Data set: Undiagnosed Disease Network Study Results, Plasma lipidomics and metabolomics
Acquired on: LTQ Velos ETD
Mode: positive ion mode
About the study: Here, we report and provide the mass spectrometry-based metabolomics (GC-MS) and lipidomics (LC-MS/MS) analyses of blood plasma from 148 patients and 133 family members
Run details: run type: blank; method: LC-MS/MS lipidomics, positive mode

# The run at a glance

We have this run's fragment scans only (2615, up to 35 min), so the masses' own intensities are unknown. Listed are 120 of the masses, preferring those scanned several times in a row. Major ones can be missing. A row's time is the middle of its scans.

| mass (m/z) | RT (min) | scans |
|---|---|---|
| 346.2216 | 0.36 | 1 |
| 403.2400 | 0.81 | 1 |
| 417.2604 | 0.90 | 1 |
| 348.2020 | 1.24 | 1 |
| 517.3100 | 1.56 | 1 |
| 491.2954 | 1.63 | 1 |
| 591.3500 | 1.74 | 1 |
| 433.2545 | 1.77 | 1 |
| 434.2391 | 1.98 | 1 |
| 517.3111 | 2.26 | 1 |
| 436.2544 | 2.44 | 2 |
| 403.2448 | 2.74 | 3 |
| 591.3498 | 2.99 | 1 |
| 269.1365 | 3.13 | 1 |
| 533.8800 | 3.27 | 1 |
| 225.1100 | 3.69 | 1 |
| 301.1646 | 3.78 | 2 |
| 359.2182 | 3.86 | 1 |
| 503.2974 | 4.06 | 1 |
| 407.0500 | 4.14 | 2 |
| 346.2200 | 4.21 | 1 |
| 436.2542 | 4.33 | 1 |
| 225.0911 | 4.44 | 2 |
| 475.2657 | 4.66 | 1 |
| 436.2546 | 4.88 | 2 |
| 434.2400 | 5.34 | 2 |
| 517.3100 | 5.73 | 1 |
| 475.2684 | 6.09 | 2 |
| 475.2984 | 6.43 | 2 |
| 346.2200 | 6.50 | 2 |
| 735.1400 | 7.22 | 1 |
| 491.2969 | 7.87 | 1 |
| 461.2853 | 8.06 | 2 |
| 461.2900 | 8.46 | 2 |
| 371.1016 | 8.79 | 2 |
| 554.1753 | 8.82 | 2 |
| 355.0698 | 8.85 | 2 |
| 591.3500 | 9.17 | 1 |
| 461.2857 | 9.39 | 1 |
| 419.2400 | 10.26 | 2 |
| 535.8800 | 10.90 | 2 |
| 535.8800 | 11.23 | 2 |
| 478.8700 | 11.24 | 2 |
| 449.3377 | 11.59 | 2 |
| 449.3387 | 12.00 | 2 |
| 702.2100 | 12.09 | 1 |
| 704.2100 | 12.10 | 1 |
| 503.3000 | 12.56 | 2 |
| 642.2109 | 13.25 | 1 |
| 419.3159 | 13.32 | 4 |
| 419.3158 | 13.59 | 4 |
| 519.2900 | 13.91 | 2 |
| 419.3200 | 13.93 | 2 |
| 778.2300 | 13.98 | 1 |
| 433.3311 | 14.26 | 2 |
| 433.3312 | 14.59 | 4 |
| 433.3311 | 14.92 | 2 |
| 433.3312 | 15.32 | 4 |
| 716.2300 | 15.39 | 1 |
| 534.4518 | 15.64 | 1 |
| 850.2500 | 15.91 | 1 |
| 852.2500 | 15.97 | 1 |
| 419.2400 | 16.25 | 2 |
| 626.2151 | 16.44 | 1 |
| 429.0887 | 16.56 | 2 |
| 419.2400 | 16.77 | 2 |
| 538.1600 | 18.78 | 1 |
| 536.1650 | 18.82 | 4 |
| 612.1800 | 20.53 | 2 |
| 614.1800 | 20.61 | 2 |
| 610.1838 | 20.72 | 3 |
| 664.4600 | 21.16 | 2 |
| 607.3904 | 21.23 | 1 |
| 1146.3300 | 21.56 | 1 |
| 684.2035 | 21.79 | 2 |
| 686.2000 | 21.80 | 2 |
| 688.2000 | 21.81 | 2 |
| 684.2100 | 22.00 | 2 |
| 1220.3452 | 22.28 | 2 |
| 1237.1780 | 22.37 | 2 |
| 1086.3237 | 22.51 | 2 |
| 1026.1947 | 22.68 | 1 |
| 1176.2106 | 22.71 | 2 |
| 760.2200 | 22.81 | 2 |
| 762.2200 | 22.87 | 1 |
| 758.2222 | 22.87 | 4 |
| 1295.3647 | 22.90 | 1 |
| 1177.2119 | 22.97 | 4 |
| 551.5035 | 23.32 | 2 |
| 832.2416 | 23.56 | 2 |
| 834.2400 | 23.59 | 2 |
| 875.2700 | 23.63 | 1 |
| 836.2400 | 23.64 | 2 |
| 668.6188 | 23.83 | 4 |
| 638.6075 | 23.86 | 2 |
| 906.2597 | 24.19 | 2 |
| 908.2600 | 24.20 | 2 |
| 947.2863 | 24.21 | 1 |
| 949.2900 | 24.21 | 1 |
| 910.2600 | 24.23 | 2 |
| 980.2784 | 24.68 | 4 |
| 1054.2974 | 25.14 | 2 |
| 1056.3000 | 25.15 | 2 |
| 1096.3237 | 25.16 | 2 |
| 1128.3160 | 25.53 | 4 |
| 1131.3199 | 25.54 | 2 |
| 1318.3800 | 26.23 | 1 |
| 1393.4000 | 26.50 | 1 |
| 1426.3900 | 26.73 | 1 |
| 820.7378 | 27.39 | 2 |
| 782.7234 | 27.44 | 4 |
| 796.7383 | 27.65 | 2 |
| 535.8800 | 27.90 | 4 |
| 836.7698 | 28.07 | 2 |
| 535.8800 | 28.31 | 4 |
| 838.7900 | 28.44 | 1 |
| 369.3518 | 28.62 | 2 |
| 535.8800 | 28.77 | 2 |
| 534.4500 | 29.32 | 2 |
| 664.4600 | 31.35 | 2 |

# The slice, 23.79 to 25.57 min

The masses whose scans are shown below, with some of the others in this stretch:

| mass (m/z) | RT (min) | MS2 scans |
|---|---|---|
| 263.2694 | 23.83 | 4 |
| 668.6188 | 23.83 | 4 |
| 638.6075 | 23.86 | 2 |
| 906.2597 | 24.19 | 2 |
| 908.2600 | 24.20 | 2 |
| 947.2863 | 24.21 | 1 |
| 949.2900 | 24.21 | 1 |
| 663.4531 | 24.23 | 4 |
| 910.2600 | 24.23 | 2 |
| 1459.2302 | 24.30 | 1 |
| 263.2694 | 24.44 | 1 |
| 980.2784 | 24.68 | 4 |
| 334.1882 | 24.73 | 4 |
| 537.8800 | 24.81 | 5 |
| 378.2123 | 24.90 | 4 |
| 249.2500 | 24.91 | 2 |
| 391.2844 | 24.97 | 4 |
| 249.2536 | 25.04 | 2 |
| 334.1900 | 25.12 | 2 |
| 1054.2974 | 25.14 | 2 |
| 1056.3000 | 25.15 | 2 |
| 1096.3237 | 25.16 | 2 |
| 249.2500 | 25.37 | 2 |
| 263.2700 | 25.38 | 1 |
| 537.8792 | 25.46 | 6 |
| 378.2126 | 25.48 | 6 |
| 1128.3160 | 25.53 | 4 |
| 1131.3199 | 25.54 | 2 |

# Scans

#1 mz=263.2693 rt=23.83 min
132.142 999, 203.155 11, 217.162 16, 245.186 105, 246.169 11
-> Best ion formula, uncertain: C14H35N2O2+. A better scan would help confirm this. Some main peaks are unassigned, so the spectrum may be mixed.

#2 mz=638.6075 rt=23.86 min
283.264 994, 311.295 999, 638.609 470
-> Best ion formula, uncertain: C40H80NO4+.
Annotated peaks:
- 283.264 C18H35O2+
- 311.295 C20H39O2+
- 638.609 C40H80NO4+ (precursor)

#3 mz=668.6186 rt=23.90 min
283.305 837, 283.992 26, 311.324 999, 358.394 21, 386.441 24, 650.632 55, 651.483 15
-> Composition C41H82NO5+; not identified further. A better scan would help confirm this. Some main peaks are unassigned, so the spectrum may be mixed.

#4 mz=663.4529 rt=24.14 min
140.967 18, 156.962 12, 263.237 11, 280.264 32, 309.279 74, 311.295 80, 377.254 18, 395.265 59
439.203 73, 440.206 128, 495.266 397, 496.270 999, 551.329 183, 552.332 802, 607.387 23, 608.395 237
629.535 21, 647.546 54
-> Likely Tris(2,4-di-tert-butylphenyl)phosphate, CC(C)(C)c1ccc(OP(=O)(Oc2ccc(C(C)(C)C)cc2C(C)(C)C)Oc2ccc(C(C)(C)C)cc2C(C)(C)C)c(C(C)(C)C)c1 (C42H63O4P, [M+H]+).

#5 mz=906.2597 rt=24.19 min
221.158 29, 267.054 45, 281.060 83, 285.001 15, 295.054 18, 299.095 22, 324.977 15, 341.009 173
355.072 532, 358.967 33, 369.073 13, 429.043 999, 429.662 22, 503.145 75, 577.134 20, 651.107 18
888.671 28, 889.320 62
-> Likely siloxane background ion. A better scan would help confirm this.

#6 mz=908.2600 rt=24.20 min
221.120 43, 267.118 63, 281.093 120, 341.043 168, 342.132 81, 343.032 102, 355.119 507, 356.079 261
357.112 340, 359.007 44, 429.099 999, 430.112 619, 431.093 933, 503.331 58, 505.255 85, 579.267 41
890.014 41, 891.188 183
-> Likely siloxane background ion. A better scan would help confirm this.

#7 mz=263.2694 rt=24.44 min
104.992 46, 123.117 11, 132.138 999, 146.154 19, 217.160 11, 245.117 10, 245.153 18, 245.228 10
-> Best ion formula, uncertain: C14H35N2O2+.
Annotated peaks:
- 132.138 C7H18NO+

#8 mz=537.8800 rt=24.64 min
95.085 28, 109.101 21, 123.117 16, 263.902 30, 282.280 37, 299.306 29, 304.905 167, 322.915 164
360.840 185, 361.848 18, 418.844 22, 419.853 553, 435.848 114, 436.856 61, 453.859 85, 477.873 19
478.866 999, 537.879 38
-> Likely inorganic or metal-containing ion.

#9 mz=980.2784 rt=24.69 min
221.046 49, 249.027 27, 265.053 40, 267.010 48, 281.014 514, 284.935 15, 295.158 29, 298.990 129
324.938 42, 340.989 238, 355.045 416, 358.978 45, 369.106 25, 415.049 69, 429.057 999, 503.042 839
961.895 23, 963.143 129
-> Likely siloxane background ion. A better scan would help confirm this.

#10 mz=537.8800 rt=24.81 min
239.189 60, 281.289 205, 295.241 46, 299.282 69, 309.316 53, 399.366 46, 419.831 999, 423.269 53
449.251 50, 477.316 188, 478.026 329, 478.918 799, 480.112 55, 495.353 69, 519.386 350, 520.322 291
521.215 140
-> Likely inorganic or metal-containing ion. A better scan would help confirm this.

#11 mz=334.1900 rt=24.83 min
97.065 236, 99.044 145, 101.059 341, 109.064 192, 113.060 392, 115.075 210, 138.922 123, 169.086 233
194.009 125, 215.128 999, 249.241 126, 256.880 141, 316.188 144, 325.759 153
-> Fragments with one fitting formula: 115.075 C6H11O2+, 113.060 C6H9O2+, 109.064 C7H9O+, 101.059 C5H9O2+, 99.044 C5H7O2+, 97.065 C6H9O+. Formula: undetermined. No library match.

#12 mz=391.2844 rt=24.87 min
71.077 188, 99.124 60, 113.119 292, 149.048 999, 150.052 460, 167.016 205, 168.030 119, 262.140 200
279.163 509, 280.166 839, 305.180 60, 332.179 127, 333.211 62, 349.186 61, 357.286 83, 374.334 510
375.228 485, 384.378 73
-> Best ion formula, uncertain: C24H39O4+. A better scan would help confirm this. Some main peaks are unassigned, so the spectrum may be mixed.

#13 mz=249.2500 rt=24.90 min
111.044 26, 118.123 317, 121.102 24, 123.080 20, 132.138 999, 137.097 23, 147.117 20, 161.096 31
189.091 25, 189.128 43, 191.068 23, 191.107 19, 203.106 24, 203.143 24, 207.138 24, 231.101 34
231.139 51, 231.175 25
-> Formula: undetermined. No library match.

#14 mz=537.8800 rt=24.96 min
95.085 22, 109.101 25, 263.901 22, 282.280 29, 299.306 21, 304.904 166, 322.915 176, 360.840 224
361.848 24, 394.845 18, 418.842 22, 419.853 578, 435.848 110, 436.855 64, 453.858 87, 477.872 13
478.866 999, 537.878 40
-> Likely inorganic or metal-containing ion.

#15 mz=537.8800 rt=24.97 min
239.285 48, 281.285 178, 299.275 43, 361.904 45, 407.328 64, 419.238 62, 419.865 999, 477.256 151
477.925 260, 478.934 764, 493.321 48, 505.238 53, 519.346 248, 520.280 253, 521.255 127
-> Likely inorganic or metal-containing ion. A better scan would help confirm this.

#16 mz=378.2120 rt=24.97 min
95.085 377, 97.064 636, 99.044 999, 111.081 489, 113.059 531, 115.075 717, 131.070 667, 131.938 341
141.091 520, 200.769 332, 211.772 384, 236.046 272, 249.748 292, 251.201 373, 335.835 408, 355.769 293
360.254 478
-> Best ion formula, uncertain: C17H32NO8+. This spectrum alone may not be enough to confirm it.
Annotated peaks:
- 95.085 C7H11+
- 97.064 C6H9O+
- 99.044 C5H7O2+
- 111.081 C7H11O+
- 113.059 C6H9O2+
- 115.075 C6H11O2+
- 131.070 C6H11O3+
- 141.091 C8H13O2+
- 251.201 C16H27O2+

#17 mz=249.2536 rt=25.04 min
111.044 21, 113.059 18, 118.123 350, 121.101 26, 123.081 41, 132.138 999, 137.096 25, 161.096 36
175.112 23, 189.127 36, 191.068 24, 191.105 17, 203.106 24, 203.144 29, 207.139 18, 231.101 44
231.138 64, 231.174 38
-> Fragments with one fitting formula: 132.138 C7H18NO+, 118.123 C6H16NO+. Formula: undetermined. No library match.

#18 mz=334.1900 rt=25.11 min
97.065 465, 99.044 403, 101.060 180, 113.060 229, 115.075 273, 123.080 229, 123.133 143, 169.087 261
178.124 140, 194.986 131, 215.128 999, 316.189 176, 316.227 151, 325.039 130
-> Fragments with one fitting formula: 123.080 C8H11O+, 115.075 C6H11O2+, 113.060 C6H9O2+, 101.060 C5H9O2+, 99.044 C5H7O2+, 97.065 C6H9O+. Formula: undetermined. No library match.

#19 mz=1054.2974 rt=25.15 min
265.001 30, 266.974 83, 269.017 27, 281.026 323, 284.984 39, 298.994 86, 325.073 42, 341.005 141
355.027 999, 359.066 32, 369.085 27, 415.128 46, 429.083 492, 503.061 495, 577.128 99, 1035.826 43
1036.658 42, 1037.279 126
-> Likely siloxane background ion. A better scan would help confirm this.

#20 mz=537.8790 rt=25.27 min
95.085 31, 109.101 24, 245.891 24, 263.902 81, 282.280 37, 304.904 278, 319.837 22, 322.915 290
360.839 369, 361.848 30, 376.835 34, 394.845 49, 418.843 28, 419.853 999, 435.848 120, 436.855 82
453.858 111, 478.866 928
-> Likely inorganic or metal-containing ion.

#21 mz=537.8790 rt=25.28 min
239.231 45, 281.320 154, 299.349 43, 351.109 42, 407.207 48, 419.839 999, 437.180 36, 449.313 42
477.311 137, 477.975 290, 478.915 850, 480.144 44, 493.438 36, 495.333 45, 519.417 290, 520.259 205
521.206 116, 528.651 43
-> Likely inorganic or metal-containing ion. A better scan would help confirm this.

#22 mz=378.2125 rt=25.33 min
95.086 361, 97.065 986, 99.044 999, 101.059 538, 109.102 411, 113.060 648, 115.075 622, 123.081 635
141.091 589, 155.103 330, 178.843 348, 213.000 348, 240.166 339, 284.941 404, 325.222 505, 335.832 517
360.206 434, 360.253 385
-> Best ion formula, uncertain: C17H32NO8+. A better scan would help confirm this.
Annotated peaks:
- 95.086 C7H11+
- 97.065 C6H9O+
- 99.044 C5H7O2+
- 101.059 C5H9O2+
- 109.102 C8H13+
- 113.060 C6H9O2+
- 115.075 C6H11O2+
- 123.081 C8H11O+
- 141.091 C8H13O2+
Ranked candidates for C17H28O8 [M+NH4]+:
- CC(=O)OCC1OC(OCCCCC(=O)O)C(C)C(C)C1OC(C)=O, p=18%
- CCCC(=O)OCC1OC(OC)C(OC(=O)CCC(=O)O)C(C)C1C, p=3%
- CC(=O)OCC1OC(OCCCCC(=O)O)C(OC(C)=O)C(C)C1C, p=3%
- other, p=76%

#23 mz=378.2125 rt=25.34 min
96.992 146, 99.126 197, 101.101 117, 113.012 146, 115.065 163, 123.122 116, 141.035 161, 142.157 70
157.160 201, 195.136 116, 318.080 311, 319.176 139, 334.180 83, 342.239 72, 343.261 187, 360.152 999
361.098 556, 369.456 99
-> Best ion formula, uncertain: C17H32NO8+. A better scan would help confirm this.

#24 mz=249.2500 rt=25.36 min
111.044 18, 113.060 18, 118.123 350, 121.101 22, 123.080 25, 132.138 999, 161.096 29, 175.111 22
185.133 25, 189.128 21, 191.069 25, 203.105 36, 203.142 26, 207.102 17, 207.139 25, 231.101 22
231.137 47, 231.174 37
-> Formula: undetermined. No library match.

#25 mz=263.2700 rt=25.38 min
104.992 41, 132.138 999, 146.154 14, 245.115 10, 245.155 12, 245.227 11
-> Best ion formula, uncertain: C14H35N2O2+.
Annotated peaks:
- 132.138 C7H18NO+

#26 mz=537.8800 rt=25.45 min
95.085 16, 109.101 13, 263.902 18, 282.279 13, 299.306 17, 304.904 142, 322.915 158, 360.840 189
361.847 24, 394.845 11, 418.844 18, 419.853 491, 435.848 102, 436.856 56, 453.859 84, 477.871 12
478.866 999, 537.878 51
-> Likely inorganic or metal-containing ion.

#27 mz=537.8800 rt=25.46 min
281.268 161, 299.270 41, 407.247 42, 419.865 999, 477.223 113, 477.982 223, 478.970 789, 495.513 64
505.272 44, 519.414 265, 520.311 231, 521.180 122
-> Likely inorganic or metal-containing ion.

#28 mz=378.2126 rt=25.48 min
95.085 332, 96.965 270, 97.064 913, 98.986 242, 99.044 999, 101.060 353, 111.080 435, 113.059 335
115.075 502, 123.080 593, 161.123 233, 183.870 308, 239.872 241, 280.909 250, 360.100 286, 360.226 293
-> Best ion formula, uncertain: C17H32NO8+. A better scan would help confirm this.
Annotated peaks:
- 95.085 C7H11+
- 97.064 C6H9O+
- 99.044 C5H7O2+
- 101.060 C5H9O2+
- 111.080 C7H11O+
- 113.059 C6H9O2+
- 115.075 C6H11O2+
- 123.080 C8H11O+

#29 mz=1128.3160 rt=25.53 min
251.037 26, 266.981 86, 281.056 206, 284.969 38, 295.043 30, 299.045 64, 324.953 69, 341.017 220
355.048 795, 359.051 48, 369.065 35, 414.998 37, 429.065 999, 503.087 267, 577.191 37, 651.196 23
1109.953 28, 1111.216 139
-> Likely siloxane background ion. A better scan would help confirm this.

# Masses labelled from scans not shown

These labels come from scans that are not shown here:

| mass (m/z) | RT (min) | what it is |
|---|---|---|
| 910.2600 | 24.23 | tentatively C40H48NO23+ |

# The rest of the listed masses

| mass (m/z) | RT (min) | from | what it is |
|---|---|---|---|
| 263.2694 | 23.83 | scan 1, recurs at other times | tentatively C14H35N2O2+ (the spectrum may be mixed) (perhaps background, or a peak's tail) |
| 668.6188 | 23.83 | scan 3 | probably C41H82NO5+ (the spectrum may be mixed) |
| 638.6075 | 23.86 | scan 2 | tentatively C40H80NO4+ |
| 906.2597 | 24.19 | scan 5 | probably a siloxane background ion |
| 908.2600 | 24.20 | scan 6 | probably a siloxane background ion |
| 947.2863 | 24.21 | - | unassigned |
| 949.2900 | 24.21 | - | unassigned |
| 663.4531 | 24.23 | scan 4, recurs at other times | likely Tris(2,4-di-tert-butylphenyl)phosphate, C42H63O4P [M+H]+, usually a lab contaminant (perhaps background, or a peak's tail) |
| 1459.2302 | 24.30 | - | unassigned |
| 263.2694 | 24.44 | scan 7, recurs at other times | tentatively C14H35N2O2+ (perhaps background, or a peak's tail) |
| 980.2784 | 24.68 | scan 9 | probably a siloxane background ion |
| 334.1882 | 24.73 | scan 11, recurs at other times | unassigned (perhaps background, or a peak's tail) |
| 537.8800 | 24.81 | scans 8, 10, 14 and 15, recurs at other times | probably an inorganic or metal-containing ion (perhaps background, or a peak's tail) |
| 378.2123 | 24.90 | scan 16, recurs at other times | tentatively C17H32NO8+ (perhaps background, or a peak's tail) |
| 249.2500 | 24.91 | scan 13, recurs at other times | unassigned (perhaps background, or a peak's tail) |
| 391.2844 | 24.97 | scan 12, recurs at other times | tentatively C24H39O4+ (the spectrum may be mixed) (perhaps background, or a peak's tail) |
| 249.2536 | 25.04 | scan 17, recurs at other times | unassigned (perhaps background, or a peak's tail) |
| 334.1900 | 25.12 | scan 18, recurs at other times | unassigned (perhaps background, or a peak's tail) |
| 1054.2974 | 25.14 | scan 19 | probably a siloxane background ion |
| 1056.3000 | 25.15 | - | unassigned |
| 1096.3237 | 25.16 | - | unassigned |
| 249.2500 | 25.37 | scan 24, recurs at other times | unassigned (perhaps background, or a peak's tail) |
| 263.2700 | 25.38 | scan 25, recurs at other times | tentatively C14H35N2O2+ (perhaps background, or a peak's tail) |
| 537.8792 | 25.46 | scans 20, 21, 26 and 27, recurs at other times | probably an inorganic or metal-containing ion (perhaps background, or a peak's tail) |
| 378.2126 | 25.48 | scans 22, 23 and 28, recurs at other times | tentatively C17H32NO8+ (perhaps background, or a peak's tail) |
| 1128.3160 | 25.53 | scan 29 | probably a siloxane background ion |
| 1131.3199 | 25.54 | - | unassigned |